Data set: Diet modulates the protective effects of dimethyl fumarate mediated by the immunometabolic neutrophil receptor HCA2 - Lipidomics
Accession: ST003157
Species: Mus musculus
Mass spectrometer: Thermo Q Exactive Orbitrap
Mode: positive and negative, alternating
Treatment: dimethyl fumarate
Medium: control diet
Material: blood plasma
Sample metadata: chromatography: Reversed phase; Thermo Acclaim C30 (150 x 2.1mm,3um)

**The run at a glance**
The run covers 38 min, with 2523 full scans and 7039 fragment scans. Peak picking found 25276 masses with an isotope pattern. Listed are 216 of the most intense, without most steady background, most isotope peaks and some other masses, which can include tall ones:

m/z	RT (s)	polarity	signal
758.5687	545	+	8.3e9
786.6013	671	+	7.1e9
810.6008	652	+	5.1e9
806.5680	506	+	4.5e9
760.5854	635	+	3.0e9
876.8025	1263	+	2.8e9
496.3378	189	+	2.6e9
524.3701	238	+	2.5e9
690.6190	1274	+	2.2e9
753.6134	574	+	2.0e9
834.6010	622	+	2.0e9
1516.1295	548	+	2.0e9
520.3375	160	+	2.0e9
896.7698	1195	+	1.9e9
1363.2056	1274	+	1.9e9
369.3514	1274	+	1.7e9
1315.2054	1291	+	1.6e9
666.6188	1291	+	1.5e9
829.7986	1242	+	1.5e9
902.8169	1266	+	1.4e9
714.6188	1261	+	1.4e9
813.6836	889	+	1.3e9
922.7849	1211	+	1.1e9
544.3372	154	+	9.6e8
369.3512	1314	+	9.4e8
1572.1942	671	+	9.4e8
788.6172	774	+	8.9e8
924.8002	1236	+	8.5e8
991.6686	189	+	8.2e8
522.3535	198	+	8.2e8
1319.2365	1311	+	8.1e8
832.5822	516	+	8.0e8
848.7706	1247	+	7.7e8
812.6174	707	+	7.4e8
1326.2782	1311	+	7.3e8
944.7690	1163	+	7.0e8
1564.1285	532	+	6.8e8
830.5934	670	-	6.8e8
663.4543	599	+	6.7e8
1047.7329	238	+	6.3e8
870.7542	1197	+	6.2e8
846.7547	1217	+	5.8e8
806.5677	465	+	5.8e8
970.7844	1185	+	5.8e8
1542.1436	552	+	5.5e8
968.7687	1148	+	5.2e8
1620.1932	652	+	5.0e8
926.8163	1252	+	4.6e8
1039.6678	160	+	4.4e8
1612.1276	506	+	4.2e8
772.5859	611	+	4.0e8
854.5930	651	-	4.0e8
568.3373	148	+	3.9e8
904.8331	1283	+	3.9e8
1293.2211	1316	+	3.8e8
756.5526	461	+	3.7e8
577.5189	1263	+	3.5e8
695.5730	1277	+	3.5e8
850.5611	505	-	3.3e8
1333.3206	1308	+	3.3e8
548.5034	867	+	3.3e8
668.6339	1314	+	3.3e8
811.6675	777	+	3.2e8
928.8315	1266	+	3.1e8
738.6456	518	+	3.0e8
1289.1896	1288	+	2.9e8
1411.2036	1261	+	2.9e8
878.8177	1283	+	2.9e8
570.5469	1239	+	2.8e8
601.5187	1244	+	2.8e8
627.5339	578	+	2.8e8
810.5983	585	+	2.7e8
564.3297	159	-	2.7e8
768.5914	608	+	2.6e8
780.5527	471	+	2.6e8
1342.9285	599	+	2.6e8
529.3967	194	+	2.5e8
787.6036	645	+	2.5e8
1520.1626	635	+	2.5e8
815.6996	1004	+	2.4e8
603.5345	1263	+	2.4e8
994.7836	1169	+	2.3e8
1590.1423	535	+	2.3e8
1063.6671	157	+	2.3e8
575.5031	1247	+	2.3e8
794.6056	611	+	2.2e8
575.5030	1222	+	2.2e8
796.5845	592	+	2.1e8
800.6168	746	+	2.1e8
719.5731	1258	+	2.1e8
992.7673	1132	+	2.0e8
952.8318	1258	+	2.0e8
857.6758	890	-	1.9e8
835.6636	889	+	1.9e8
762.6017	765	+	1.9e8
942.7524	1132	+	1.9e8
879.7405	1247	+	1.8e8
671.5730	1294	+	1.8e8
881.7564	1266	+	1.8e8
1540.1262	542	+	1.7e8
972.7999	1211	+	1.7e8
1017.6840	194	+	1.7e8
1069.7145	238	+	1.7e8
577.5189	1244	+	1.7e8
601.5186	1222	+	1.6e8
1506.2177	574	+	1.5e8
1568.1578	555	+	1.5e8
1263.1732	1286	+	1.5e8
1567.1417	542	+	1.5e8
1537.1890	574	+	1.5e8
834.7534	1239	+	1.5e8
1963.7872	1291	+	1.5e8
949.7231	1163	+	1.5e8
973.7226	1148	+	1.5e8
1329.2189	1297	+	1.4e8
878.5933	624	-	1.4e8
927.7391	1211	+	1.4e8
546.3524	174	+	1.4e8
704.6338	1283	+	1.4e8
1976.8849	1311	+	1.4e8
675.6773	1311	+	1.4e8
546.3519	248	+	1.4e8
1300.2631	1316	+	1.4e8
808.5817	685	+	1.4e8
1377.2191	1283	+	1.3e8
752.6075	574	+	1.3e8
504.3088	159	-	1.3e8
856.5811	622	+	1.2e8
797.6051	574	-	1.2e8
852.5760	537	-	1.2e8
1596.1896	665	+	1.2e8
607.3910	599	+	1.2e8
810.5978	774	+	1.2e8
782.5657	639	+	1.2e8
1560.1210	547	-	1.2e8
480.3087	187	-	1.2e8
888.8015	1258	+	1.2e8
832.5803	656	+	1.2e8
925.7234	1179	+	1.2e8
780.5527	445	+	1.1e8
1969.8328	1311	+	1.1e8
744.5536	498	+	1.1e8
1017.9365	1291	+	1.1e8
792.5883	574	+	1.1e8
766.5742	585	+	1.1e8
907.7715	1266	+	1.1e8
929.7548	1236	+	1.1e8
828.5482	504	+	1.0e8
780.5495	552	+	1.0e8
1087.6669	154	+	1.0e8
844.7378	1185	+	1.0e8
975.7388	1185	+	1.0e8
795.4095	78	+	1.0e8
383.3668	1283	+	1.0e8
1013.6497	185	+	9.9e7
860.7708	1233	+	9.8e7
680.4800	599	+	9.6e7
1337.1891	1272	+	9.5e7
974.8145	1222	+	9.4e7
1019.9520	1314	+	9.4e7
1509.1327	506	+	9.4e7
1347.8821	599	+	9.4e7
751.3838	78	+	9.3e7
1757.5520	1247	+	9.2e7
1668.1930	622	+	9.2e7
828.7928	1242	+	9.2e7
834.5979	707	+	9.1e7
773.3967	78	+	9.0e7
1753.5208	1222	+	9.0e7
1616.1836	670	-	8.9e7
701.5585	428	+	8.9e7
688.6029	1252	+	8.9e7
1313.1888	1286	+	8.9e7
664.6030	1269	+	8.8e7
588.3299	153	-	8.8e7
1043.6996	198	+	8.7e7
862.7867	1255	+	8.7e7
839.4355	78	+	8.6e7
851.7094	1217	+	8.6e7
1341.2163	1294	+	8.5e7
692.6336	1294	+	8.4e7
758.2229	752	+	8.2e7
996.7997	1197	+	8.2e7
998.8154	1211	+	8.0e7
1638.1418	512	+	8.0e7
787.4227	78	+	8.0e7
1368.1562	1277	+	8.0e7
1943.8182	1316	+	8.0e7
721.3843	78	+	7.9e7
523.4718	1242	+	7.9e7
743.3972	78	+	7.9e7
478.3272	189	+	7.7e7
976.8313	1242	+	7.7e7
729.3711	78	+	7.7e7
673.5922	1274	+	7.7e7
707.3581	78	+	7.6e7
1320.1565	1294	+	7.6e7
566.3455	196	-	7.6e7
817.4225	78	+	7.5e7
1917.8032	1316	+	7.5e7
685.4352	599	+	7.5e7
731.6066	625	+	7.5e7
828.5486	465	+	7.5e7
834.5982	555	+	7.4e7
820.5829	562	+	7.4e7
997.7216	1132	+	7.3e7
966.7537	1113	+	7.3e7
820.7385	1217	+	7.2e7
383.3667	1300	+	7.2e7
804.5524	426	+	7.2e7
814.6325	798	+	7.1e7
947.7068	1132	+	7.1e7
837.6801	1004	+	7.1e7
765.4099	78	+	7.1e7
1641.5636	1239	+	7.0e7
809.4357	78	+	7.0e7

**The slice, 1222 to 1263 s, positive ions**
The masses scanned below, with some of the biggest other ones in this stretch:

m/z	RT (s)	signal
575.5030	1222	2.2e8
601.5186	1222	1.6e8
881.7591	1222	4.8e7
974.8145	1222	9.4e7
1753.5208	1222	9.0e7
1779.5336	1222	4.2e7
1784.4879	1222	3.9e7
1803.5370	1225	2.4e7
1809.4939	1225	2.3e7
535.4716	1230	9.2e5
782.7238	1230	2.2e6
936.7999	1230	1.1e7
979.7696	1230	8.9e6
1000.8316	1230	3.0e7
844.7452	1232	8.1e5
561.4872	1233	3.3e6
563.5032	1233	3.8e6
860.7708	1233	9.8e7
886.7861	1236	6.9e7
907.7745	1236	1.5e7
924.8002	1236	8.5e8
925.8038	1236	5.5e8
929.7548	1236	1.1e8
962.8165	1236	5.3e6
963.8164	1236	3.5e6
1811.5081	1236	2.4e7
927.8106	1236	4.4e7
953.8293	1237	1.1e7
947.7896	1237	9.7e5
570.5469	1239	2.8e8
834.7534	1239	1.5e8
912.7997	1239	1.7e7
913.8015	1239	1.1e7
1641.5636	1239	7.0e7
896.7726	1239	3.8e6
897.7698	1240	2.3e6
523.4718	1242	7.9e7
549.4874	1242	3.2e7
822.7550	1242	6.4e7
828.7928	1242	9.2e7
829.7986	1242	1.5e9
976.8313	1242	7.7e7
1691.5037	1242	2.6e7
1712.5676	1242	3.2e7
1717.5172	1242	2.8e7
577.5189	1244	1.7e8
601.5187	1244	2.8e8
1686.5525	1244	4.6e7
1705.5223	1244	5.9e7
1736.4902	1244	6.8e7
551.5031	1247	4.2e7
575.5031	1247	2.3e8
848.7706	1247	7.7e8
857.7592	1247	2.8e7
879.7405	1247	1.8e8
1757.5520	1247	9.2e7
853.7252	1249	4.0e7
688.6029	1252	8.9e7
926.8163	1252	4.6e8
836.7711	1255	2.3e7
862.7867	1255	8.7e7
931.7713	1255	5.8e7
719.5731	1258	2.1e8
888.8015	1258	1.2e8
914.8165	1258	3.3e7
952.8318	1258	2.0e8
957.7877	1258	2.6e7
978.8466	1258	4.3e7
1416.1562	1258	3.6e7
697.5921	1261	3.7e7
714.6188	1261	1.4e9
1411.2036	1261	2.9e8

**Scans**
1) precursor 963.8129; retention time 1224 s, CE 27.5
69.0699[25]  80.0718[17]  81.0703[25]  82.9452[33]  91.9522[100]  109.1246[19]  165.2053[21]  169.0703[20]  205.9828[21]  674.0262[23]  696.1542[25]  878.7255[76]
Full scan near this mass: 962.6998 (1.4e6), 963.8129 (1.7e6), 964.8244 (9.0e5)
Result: Ion formula probably C62H108NO6+. What was isolated is the M+1 isotope of that ion.

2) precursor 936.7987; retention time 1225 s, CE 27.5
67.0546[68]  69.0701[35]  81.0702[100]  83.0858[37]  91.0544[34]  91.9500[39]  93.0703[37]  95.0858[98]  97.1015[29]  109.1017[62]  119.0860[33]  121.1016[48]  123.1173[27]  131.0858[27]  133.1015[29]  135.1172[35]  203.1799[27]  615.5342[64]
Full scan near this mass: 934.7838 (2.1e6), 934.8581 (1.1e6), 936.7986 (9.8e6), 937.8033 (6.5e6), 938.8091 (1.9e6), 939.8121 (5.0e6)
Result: Ion formula probably C60H106NO6+.
Peak formulas, by exact mass:
  615.5342 = C40H71O4+
  203.1799 = C15H23+
  135.1172 = C10H15+
  133.1015 = C10H13+
  131.0858 = C10H11+
  123.1173 = C9H15+
  121.1016 = C9H13+
  119.0860 = C9H11+
  109.1017 = C8H13+
  97.1015 = C7H13+
  95.0858 = C7H11+
  93.0703 = C7H9+
  91.0544 = C7H7+
  83.0858 = C6H11+
  81.0702 = C6H9+
  69.0701 = C5H9+
  67.0546 = C5H7+

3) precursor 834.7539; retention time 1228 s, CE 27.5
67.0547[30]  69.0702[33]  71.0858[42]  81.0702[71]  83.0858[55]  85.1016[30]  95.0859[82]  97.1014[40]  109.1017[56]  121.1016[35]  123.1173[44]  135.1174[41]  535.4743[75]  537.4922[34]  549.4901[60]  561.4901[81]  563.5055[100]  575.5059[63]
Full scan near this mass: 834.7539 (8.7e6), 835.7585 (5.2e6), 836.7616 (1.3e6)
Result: triacylglycerol; TG 49:2; C52H96O6; [M+NH4]+. Only the total of carbons and double bonds is known.
Peak formulas, by exact mass:
  575.5059 = C37H67O4+
  563.5055 = C36H67O4+
  561.4901 = C36H65O4+
  549.4901 = C35H65O4+
  537.4922 = C34H65O4+
  535.4743 = C34H63O4+
  135.1174 = C10H15+
  123.1173 = C9H15+
  121.1016 = C9H13+
  109.1017 = C8H13+
  97.1014 = C7H13+
  95.0859 = C7H11+
  85.1016 = C6H13+
  83.0858 = C6H11+
  81.0702 = C6H9+
  71.0858 = C5H11+
  69.0702 = C5H9+
  67.0547 = C5H7+

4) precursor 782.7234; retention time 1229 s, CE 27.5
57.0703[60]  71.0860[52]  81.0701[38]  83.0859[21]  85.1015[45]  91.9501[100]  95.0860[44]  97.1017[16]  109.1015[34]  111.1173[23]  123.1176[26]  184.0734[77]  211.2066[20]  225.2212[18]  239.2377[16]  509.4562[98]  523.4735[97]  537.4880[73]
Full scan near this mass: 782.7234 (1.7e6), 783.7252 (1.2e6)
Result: [M+NH4]+ of TG 45:0, C48H92O6 (rule-based lipid annotation).
Peak formulas, by exact mass:
  537.4880 = C34H65O4+
  523.4735 = C33H63O4+
  509.4562 = C32H61O4+
  239.2377 = C16H31O+
  225.2212 = C15H29O+
  211.2066 = C14H27O+
  123.1176 = C9H15+
  111.1173 = C8H15+
  109.1015 = C8H13+
  97.1017 = C7H13+
  95.0860 = C7H11+
  85.1015 = C6H13+
  83.0859 = C6H11+
  81.0701 = C6H9+
  71.0860 = C5H11+
  57.0703 = C4H9+

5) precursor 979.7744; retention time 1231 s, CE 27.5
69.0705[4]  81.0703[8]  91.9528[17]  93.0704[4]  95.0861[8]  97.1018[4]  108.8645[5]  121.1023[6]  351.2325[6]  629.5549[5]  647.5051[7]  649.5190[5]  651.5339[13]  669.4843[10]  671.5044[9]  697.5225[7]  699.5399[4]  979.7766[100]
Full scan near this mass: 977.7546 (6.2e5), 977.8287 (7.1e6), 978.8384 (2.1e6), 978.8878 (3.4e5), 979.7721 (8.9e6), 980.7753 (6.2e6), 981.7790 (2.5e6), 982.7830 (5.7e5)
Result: Ion formula probably C63H104NaO6+. This scan alone may not settle the call.
Peak formulas, by exact mass:
  979.7766 = precursor
  699.5399 = C47H71O4+
  669.4843 = C43H66NaO4+
  629.5549 = C41H73O4+
  121.1023 = C9H13+
  97.1018 = C7H13+
  95.0861 = C7H11+
  93.0704 = C7H9+
  81.0703 = C6H9+
  69.0705 = C5H9+

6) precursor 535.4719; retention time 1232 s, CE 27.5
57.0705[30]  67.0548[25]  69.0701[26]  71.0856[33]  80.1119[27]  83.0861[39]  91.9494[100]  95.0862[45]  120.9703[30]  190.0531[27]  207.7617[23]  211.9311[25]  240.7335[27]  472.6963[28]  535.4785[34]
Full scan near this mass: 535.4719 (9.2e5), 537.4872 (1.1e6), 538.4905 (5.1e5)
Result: The ion is C34H63O4+. This scan alone may not settle the call. Some main peaks are unassigned, so the spectrum may be mixed.

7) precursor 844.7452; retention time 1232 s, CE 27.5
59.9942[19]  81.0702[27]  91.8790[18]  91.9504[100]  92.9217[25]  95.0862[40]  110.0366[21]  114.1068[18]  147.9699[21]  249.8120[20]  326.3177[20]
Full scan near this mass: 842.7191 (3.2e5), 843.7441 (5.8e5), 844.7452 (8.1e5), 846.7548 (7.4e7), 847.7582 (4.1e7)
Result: Ion formula probably C53H98NO6+. This scan alone may not settle the call. Some main peaks are unassigned, so the spectrum may be mixed.

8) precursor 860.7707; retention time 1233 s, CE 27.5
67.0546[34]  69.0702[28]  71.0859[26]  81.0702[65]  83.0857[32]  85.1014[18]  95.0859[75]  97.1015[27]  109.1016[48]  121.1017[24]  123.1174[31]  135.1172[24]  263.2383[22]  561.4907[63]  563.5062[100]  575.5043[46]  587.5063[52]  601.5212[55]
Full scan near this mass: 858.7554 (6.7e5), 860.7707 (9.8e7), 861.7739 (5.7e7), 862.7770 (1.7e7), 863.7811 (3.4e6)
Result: triacylglycerol; TG 51:3; C54H98O6; [M+NH4]+. Sum composition; the individual chains are not resolved.
Peak formulas, by exact mass:
  601.5212 = C39H69O4+
  587.5063 = C38H67O4+
  575.5043 = C37H67O4+
  563.5062 = C36H67O4+
  561.4907 = C36H65O4+
  263.2383 = C18H31O+
  135.1172 = C10H15+
  123.1174 = C9H15+
  121.1017 = C9H13+
  109.1016 = C8H13+
  97.1015 = C7H13+
  95.0859 = C7H11+
  85.1014 = C6H13+
  83.0857 = C6H11+
  81.0702 = C6H9+
  71.0859 = C5H11+
  69.0702 = C5H9+
  67.0546 = C5H7+

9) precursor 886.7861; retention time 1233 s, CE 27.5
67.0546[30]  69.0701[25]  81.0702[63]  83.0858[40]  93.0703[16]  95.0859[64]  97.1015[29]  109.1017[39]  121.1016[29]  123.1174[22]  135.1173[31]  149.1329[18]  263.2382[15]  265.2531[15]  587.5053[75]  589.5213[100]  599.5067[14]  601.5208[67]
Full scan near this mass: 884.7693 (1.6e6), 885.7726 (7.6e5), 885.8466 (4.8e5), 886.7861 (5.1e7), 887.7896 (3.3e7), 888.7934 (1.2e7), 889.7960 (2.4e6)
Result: [M+NH4]+ of TG 53:4, C56H100O6 (rule-based lipid annotation).
Peak formulas, by exact mass:
  601.5208 = C39H69O4+
  599.5067 = C39H67O4+
  589.5213 = C38H69O4+
  587.5053 = C38H67O4+
  265.2531 = C18H33O+
  263.2382 = C18H31O+
  149.1329 = C11H17+
  135.1173 = C10H15+
  123.1174 = C9H15+
  121.1016 = C9H13+
  109.1017 = C8H13+
  97.1015 = C7H13+
  95.0859 = C7H11+
  93.0703 = C7H9+
  83.0858 = C6H11+
  81.0702 = C6H9+
  69.0701 = C5H9+
  67.0546 = C5H7+

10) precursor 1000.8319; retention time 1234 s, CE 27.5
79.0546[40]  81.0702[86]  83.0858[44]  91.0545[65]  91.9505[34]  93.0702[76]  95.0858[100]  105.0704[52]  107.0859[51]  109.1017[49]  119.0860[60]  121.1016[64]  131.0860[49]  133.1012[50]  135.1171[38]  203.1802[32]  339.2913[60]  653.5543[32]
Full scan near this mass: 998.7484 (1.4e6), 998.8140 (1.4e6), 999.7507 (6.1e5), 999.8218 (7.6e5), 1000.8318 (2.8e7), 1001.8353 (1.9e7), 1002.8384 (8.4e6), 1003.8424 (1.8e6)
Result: Ion formula probably C65H110NO6+.
Peak formulas, by exact mass:
  653.5543 = C43H73O4+
  339.2913 = C21H39O3+
  203.1802 = C15H23+
  135.1171 = C10H15+
  133.1012 = C10H13+
  131.0860 = C10H11+
  121.1016 = C9H13+
  119.0860 = C9H11+
  109.1017 = C8H13+
  107.0859 = C8H11+
  105.0704 = C8H9+
  95.0858 = C7H11+
  93.0702 = C7H9+
  91.0545 = C7H7+
  83.0858 = C6H11+
  81.0702 = C6H9+
  79.0546 = C6H7+

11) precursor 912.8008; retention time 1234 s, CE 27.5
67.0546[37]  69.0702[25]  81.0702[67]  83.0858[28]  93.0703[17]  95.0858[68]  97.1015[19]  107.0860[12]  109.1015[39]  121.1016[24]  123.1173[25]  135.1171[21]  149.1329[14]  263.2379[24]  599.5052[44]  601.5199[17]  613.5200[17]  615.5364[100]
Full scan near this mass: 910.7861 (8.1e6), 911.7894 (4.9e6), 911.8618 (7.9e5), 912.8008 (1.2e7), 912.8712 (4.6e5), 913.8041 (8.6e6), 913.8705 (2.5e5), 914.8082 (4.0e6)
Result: Level 3: TG 55:5 | C58H102O6 | [M+NH4]+. Sum composition; the individual chains are not resolved.
Peak formulas, by exact mass:
  615.5364 = C40H71O4+
  613.5200 = C40H69O4+
  601.5199 = C39H69O4+
  599.5052 = C39H67O4+
  263.2379 = C18H31O+
  149.1329 = C11H17+
  135.1171 = C10H15+
  123.1173 = C9H15+
  121.1016 = C9H13+
  109.1015 = C8H13+
  107.0860 = C8H11+
  97.1015 = C7H13+
  95.0858 = C7H11+
  93.0703 = C7H9+
  83.0858 = C6H11+
  81.0702 = C6H9+
  69.0702 = C5H9+
  67.0546 = C5H7+

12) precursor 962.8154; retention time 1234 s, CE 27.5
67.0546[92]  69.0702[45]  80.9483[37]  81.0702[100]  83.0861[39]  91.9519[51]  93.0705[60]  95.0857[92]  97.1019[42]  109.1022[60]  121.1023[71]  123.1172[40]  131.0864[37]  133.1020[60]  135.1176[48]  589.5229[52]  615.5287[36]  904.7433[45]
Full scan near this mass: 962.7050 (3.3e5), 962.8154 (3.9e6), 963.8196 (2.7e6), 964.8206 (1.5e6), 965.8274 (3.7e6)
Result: The ion is C62H108NO6+.
Peak formulas, by exact mass:
  904.7433 = C58H98NO6+ loss of C4H10
  589.5229 = C38H69O4+
  135.1176 = C10H15+
  133.1020 = C10H13+
  131.0864 = C10H11+
  123.1172 = C9H15+
  121.1023 = C9H13+
  109.1022 = C8H13+
  97.1019 = C7H13+
  95.0857 = C7H11+
  93.0705 = C7H9+
  83.0861 = C6H11+
  81.0702 = C6H9+
  69.0702 = C5H9+
  67.0546 = C5H7+

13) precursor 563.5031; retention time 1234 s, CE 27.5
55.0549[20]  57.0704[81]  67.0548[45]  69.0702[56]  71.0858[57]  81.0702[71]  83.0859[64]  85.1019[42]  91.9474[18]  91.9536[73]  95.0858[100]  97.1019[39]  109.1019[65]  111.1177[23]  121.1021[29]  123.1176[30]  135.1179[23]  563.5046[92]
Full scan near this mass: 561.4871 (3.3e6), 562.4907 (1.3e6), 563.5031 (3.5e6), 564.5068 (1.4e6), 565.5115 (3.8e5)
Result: The ion is C36H67O4+. Likely class: Glycerolipids.
Peak formulas, by exact mass:
  563.5046 = precursor
  135.1179 = C10H15+
  123.1176 = C9H15+
  121.1021 = C9H13+
  111.1177 = C8H15+
  109.1019 = C8H13+
  97.1019 = C7H13+
  95.0858 = C7H11+
  85.1019 = C6H13+
  83.0859 = C6H11+
  81.0702 = C6H9+
  71.0858 = C5H11+
  69.0702 = C5H9+
  67.0548 = C5H7+
  57.0704 = C4H9+
  55.0549 = C4H7+

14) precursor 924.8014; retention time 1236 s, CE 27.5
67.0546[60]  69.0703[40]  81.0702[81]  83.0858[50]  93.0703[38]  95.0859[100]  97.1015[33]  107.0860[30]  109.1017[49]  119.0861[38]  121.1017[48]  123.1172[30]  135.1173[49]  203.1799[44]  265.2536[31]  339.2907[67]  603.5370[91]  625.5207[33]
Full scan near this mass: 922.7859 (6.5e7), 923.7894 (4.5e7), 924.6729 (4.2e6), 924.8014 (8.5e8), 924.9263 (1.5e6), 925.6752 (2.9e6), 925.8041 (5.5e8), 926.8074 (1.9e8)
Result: triacylglycerol; TG 56:6; C59H102O6; [M+NH4]+.
Peak formulas, by exact mass:
  625.5207 = C41H69O4+
  603.5370 = C39H71O4+
  339.2907 = C21H39O3+
  265.2536 = C18H33O+
  203.1799 = C15H23+
  135.1173 = C10H15+
  123.1172 = C9H15+
  121.1017 = C9H13+
  119.0861 = C9H11+
  109.1017 = C8H13+
  107.0860 = C8H11+
  97.1015 = C7H13+
  95.0859 = C7H11+
  93.0703 = C7H9+
  83.0858 = C6H11+
  81.0702 = C6H9+
  69.0703 = C5H9+
  67.0546 = C5H7+

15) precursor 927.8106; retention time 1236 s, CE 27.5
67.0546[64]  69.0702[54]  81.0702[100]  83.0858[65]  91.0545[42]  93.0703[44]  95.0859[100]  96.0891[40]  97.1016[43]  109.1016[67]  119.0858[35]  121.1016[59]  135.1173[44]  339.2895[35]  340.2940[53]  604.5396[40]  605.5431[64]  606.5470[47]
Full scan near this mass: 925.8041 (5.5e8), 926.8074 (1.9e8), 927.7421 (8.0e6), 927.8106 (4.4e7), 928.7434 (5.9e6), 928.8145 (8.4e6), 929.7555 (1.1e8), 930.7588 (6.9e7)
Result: The ion is C58H107N2O6+. This ion alone may not settle the call.
Peak formulas, by exact mass:
  606.5470 = C38H72NO4+
  605.5431 = C38H71NO4+•
  339.2895 = C21H39O3+
  135.1173 = C10H15+
  121.1016 = C9H13+
  119.0858 = C9H11+
  109.1016 = C8H13+
  97.1016 = C7H13+
  95.0859 = C7H11+
  93.0703 = C7H9+
  91.0545 = C7H7+
  83.0858 = C6H11+
  81.0702 = C6H9+
  69.0702 = C5H9+
  67.0546 = C5H7+

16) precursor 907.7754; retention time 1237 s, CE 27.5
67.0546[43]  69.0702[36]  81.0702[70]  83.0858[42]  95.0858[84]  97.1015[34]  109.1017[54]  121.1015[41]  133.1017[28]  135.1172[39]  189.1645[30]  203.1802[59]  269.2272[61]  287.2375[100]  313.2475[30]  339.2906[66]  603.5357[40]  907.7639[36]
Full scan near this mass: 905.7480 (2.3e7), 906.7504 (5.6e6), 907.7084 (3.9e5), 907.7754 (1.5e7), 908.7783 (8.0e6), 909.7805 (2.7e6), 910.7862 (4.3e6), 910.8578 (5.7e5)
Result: Elutes with scan 14, and the two masses fit one molecule, C59H102O6, as [M+NH4]+ there and [M+H]+ here. So this ion is probably C59H103O6+.
Peak formulas, by exact mass:
  603.5357 = C39H71O4+
  339.2906 = C21H39O3+
  287.2375 = C20H31O+
  269.2272 = C20H29+
  203.1802 = C15H23+
  189.1645 = C14H21+
  135.1172 = C10H15+
  133.1017 = C10H13+
  121.1015 = C9H13+
  109.1017 = C8H13+
  97.1015 = C7H13+
  95.0858 = C7H11+
  83.0858 = C6H11+
  81.0702 = C6H9+
  69.0702 = C5H9+
  67.0546 = C5H7+

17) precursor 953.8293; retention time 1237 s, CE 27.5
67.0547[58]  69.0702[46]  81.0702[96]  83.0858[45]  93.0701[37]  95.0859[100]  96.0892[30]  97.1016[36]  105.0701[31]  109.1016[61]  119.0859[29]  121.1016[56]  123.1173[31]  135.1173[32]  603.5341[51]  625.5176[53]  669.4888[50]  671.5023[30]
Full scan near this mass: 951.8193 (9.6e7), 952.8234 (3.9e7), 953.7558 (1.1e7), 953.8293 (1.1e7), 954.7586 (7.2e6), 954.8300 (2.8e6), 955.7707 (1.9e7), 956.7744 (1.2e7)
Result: The ion is C60H109N2O6+. This ion alone may not settle the call.
Peak formulas, by exact mass:
  671.5023 = C40H67N2O6+
  135.1173 = C10H15+
  123.1173 = C9H15+
  121.1016 = C9H13+
  119.0859 = C9H11+
  109.1016 = C8H13+
  105.0701 = C8H9+
  97.1016 = C7H13+
  95.0859 = C7H11+
  93.0701 = C7H9+
  83.0858 = C6H11+
  81.0702 = C6H9+
  69.0702 = C5H9+
  67.0547 = C5H7+

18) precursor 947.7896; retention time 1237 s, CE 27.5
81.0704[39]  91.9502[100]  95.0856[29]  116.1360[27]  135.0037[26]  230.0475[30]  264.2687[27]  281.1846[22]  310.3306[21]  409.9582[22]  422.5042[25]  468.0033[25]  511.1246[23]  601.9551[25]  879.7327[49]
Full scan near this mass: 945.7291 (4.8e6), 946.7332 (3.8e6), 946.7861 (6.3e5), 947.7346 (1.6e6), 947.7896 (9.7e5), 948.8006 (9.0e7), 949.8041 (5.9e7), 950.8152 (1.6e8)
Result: The ion is C61H104NO6+. What was isolated is the M+1 isotope of that ion. The spectrum may be mixed.

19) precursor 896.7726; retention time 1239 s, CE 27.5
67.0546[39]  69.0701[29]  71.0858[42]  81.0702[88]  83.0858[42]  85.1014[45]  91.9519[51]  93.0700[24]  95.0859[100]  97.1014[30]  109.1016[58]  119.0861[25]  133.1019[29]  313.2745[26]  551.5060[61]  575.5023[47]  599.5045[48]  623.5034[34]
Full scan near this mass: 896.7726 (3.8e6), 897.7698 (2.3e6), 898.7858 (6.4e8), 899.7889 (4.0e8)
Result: Ion C57H102NO6+, likely [M+NH4]+ of C57H98O6; structure open. This scan alone may not settle the call.
Peak formulas, by exact mass:
  623.5034 = C41H67O4+
  599.5045 = C39H67O4+
  575.5023 = C37H67O4+
  551.5060 = C35H67O4+
  313.2745 = C19H37O3+
  133.1019 = C10H13+
  119.0861 = C9H11+
  109.1016 = C8H13+
  97.1014 = C7H13+
  95.0859 = C7H11+
  93.0700 = C7H9+
  85.1014 = C6H13+
  83.0858 = C6H11+
  81.0702 = C6H9+
  71.0858 = C5H11+
  69.0701 = C5H9+
  67.0546 = C5H7+

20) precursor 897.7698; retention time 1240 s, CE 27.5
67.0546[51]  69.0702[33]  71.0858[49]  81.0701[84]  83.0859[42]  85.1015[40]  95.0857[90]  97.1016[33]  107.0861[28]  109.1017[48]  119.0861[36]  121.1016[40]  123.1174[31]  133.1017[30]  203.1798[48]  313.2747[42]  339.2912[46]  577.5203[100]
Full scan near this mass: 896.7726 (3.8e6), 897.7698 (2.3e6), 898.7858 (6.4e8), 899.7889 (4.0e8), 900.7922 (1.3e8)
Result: Ion formula probably C57H102NO6+.

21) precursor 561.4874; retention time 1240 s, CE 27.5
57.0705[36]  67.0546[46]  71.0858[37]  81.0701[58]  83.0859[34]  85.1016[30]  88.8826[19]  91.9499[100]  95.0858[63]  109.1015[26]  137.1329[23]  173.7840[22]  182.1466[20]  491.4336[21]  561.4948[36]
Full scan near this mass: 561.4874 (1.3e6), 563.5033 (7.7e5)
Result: The ion is C36H65O4+. This scan alone may not settle the call.
Chance of each structure for C36H66O5 [M+H-H2O]+:
  CCCCCCC(O)CC=CCCCCCCCC(=O)OC(=O)CCCCCCCC=CCC(O)CCCCCC 0.04
  CCCCCC=CCC(CCCCCCCCC(=O)O)OC(CC=CCCCCC)CCCCCCCCC(=O)O 0.04
  CCCCCCC(CC=CCCCCCCCC(=O)O)OC(CC=CCCCCCCCC(=O)O)CCCCCC 0.03
  CCCCCCC(O)CC=CCCCCCCCC(=O)OC(CC=CCCCCCCCC(=O)O)CCCCCC 0.03
  not listed 0.86
Peak formulas, by exact mass:
  561.4948 = precursor
  137.1329 = C10H17+
  109.1015 = C8H13+
  95.0858 = C7H11+
  85.1016 = C6H13+
  83.0859 = C6H11+
  81.0701 = C6H9+
  71.0858 = C5H11+
  67.0546 = C5H7+
  57.0705 = C4H9+

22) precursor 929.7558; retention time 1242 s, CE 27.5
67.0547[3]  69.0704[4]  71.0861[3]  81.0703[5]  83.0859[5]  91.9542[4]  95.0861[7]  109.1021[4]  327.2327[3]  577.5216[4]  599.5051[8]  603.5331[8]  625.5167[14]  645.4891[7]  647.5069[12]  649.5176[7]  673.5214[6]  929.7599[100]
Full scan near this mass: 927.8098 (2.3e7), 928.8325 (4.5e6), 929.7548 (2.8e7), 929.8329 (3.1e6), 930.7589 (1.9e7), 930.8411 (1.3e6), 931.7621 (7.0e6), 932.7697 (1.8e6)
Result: Elutes with scan 14, and together they fit one molecule, C59H102O6, as [M+NH4]+ there and [M+Na]+ here. That would make the ion C59H102NaO6+.
Peak formulas, by exact mass:
  929.7599 = precursor
  673.5214 = C43H70NaO4+
  645.4891 = C41H66NaO4+
  625.5167 = C39H70NaO4+
  109.1021 = C8H13+
  95.0861 = C7H11+
  83.0859 = C6H11+
  81.0703 = C6H9+
  71.0861 = C5H11+
  69.0704 = C5H9+
  67.0547 = C5H7+

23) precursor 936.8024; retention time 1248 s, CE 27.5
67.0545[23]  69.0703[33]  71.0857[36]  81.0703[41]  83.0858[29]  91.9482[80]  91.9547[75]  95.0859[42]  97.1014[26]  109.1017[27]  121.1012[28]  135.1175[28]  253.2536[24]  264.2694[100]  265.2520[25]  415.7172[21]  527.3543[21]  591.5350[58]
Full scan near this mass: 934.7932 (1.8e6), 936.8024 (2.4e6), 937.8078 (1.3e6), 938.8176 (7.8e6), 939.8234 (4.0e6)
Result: Ion formula probably C60H106NO6+.
Peak formulas, by exact mass:
  591.5350 = C38H71O4+
  265.2520 = C18H33O+
  264.2694 = C18H34N+
  253.2536 = C17H33O+
  135.1175 = C10H15+
  121.1012 = C9H13+
  109.1017 = C8H13+
  97.1014 = C7H13+
  95.0859 = C7H11+
  83.0858 = C6H11+
  81.0703 = C6H9+
  71.0857 = C5H11+
  69.0703 = C5H9+
  67.0545 = C5H7+

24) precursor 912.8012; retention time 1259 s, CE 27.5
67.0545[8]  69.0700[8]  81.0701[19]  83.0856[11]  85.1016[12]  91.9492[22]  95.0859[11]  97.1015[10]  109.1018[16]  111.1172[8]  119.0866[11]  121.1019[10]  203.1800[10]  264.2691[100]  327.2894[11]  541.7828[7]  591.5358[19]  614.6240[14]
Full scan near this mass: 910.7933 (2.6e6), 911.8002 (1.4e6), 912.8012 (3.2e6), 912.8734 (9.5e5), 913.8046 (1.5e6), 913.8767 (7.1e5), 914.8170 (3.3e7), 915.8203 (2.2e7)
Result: The ion is C58H106NO6+. Likely class: Glycerolipids.
Peak formulas, by exact mass:
  614.6240 = C42H80NO+
  591.5358 = C38H71O4+
  327.2894 = C20H39O3+
  264.2691 = C18H34N+
  203.1800 = C15H23+
  121.1019 = C9H13+
  119.0866 = C9H11+
  111.1172 = C8H15+
  109.1018 = C8H13+
  97.1015 = C7H13+
  95.0859 = C7H11+
  85.1016 = C6H13+
  83.0856 = C6H11+
  81.0701 = C6H9+
  69.0700 = C5H9+
  67.0545 = C5H7+

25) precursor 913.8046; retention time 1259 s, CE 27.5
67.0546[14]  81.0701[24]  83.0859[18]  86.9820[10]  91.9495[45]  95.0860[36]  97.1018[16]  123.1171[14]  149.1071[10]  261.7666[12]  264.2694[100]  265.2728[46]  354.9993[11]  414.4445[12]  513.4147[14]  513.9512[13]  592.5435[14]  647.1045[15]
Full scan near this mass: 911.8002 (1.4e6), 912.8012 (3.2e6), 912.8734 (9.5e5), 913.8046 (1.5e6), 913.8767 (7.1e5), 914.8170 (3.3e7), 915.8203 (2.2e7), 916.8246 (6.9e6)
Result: The ion is C58H106NO6+. What was isolated is the M+1 isotope of that ion.

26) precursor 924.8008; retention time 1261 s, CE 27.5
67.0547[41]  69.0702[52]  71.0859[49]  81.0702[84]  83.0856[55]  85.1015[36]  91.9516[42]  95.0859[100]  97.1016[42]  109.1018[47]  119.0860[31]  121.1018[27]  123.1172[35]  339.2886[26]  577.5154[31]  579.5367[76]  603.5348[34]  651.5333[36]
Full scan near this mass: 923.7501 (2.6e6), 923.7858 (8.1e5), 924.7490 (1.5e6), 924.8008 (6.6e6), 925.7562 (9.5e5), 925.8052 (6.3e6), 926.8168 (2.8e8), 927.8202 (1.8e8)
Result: Ion C59H106NO6+, likely [M+NH4]+ of C59H102O6; structure open. Likely class: Glycerolipids.
Peak formulas, by exact mass:
  651.5333 = C43H71O4+
  603.5348 = C39H71O4+
  579.5367 = C37H71O4+
  339.2886 = C21H39O3+
  123.1172 = C9H15+
  121.1018 = C9H13+
  119.0860 = C9H11+
  109.1018 = C8H13+
  97.1016 = C7H13+
  95.0859 = C7H11+
  85.1015 = C6H13+
  83.0856 = C6H11+
  81.0702 = C6H9+
  71.0859 = C5H11+
  69.0702 = C5H9+
  67.0547 = C5H7+

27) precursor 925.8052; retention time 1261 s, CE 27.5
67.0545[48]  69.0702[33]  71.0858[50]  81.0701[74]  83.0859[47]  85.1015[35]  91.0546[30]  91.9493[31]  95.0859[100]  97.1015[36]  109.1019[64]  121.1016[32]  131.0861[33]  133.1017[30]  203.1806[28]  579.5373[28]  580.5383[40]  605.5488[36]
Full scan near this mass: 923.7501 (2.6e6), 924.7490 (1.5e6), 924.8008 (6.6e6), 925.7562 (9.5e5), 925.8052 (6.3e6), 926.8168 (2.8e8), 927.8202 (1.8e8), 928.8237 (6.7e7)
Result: Ion formula probably C59H106NO6+.

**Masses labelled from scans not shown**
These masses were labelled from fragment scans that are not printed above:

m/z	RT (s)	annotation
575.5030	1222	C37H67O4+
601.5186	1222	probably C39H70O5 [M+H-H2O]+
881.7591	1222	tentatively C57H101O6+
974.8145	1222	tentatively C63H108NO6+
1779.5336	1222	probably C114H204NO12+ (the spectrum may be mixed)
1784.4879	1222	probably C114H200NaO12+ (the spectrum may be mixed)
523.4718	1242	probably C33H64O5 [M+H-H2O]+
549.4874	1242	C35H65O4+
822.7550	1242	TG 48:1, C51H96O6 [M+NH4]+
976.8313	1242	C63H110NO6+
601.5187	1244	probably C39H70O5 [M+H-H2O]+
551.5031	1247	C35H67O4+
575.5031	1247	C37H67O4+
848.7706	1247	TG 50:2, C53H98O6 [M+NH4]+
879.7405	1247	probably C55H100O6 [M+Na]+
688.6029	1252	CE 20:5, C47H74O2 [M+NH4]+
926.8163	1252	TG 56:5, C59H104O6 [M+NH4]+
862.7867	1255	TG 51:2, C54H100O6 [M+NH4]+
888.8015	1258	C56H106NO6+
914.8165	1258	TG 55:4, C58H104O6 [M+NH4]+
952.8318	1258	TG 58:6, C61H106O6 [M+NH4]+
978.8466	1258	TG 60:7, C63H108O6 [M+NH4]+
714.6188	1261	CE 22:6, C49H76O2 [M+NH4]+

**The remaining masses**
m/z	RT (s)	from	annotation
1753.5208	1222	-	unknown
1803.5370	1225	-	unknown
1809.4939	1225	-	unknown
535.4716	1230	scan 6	probably C34H63O4+ (the spectrum may be mixed)
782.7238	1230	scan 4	TG 45:0, C48H92O6 [M+NH4]+
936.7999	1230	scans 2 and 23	tentatively C60H106NO6+
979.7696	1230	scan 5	tentatively C63H104NaO6+
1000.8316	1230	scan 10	tentatively C65H110NO6+
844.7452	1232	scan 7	tentatively C53H98NO6+ (the spectrum may be mixed)
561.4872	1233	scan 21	probably C36H65O4+
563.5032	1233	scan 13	C36H67O4+
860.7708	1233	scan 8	TG 51:3, C54H98O6 [M+NH4]+
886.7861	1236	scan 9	TG 53:4, C56H100O6 [M+NH4]+
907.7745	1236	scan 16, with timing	probably [M+H]+ of the molecule that gives 924.8002 (TG 56:6)
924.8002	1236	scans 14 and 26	TG 56:6, C59H102O6 [M+NH4]+
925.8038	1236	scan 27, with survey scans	probably an isotope peak of 924.8002
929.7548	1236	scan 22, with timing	probably [M+Na]+ of the molecule that gives 924.8002 (TG 56:6)
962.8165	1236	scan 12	C62H108NO6+
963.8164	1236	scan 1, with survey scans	probably an isotope peak of 962.8165
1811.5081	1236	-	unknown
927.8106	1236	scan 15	probably C58H107N2O6+
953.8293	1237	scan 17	probably C60H109N2O6+
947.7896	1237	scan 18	perhaps an isotope peak of C61H104NO6+
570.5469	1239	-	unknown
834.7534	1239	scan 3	TG 49:2, C52H96O6 [M+NH4]+
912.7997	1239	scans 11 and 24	TG 55:5, C58H102O6 [M+NH4]+
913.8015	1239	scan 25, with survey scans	probably an isotope peak of 912.7997
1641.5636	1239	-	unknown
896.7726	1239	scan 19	probably C57H98O6 [M+NH4]+
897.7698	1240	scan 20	perhaps an isotope peak of C57H102NO6+
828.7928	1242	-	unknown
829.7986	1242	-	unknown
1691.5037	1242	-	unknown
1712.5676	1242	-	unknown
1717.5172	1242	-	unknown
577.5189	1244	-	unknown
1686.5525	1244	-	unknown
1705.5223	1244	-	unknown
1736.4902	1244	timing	probably [2M+Na]+ of the molecule that gives 879.7405 (C55H100O6)
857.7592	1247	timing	probably [M+H]+ of the molecule that gives 879.7405 (C55H100O6)
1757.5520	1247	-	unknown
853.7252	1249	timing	probably [M+Na]+ of the molecule that gives 848.7706 (TG 50:2)
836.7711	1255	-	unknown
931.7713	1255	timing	probably [M+Na]+ of the molecule that gives 926.8163 (TG 56:5)
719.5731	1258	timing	probably [M+Na]+ of the molecule that gives 714.6188 (CE 22:6)
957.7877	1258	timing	probably [M+Na]+ of the molecule that gives 952.8318 (TG 58:6)
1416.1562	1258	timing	probably [2M+Na]+ of the molecule that gives 714.6188 (CE 22:6)
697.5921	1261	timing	probably [M+H]+ of the molecule that gives 714.6188 (CE 22:6)
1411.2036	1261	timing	probably [2M+NH4]+ of the molecule that gives 714.6188 (CE 22:6)

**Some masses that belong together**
- At 1236 s, 3 masses probably come from one molecule, TG 56:6 (C59H102O6): 924.8002 [M+NH4]+, 907.7745 [M+H]+ and 929.7548 [M+Na]+.
- At 1247 s, 2 masses probably come from one molecule, TG 50:2 (C53H98O6): 848.7706 [M+NH4]+ and 853.7252 [M+Na]+.
- At 1247 s, 3 masses probably come from one molecule, C55H100O6: 879.7405 [M+Na]+, 857.7592 [M+H]+ and 1736.4902 [2M+Na]+.
- At 1252 s, 2 masses probably come from one molecule, TG 56:5 (C59H104O6): 926.8163 [M+NH4]+ and 931.7713 [M+Na]+.
- At 1258 s, 2 masses probably come from one molecule, TG 58:6 (C61H106O6): 952.8318 [M+NH4]+ and 957.7877 [M+Na]+.
- At 1261 s, 5 masses probably come from one molecule, CE 22:6 (C49H76O2): 714.6188 [M+NH4]+, 697.5921 [M+H]+, 719.5731 [M+Na]+, 1416.1562 [2M+Na]+ and 1411.2036 [2M+NH4]+.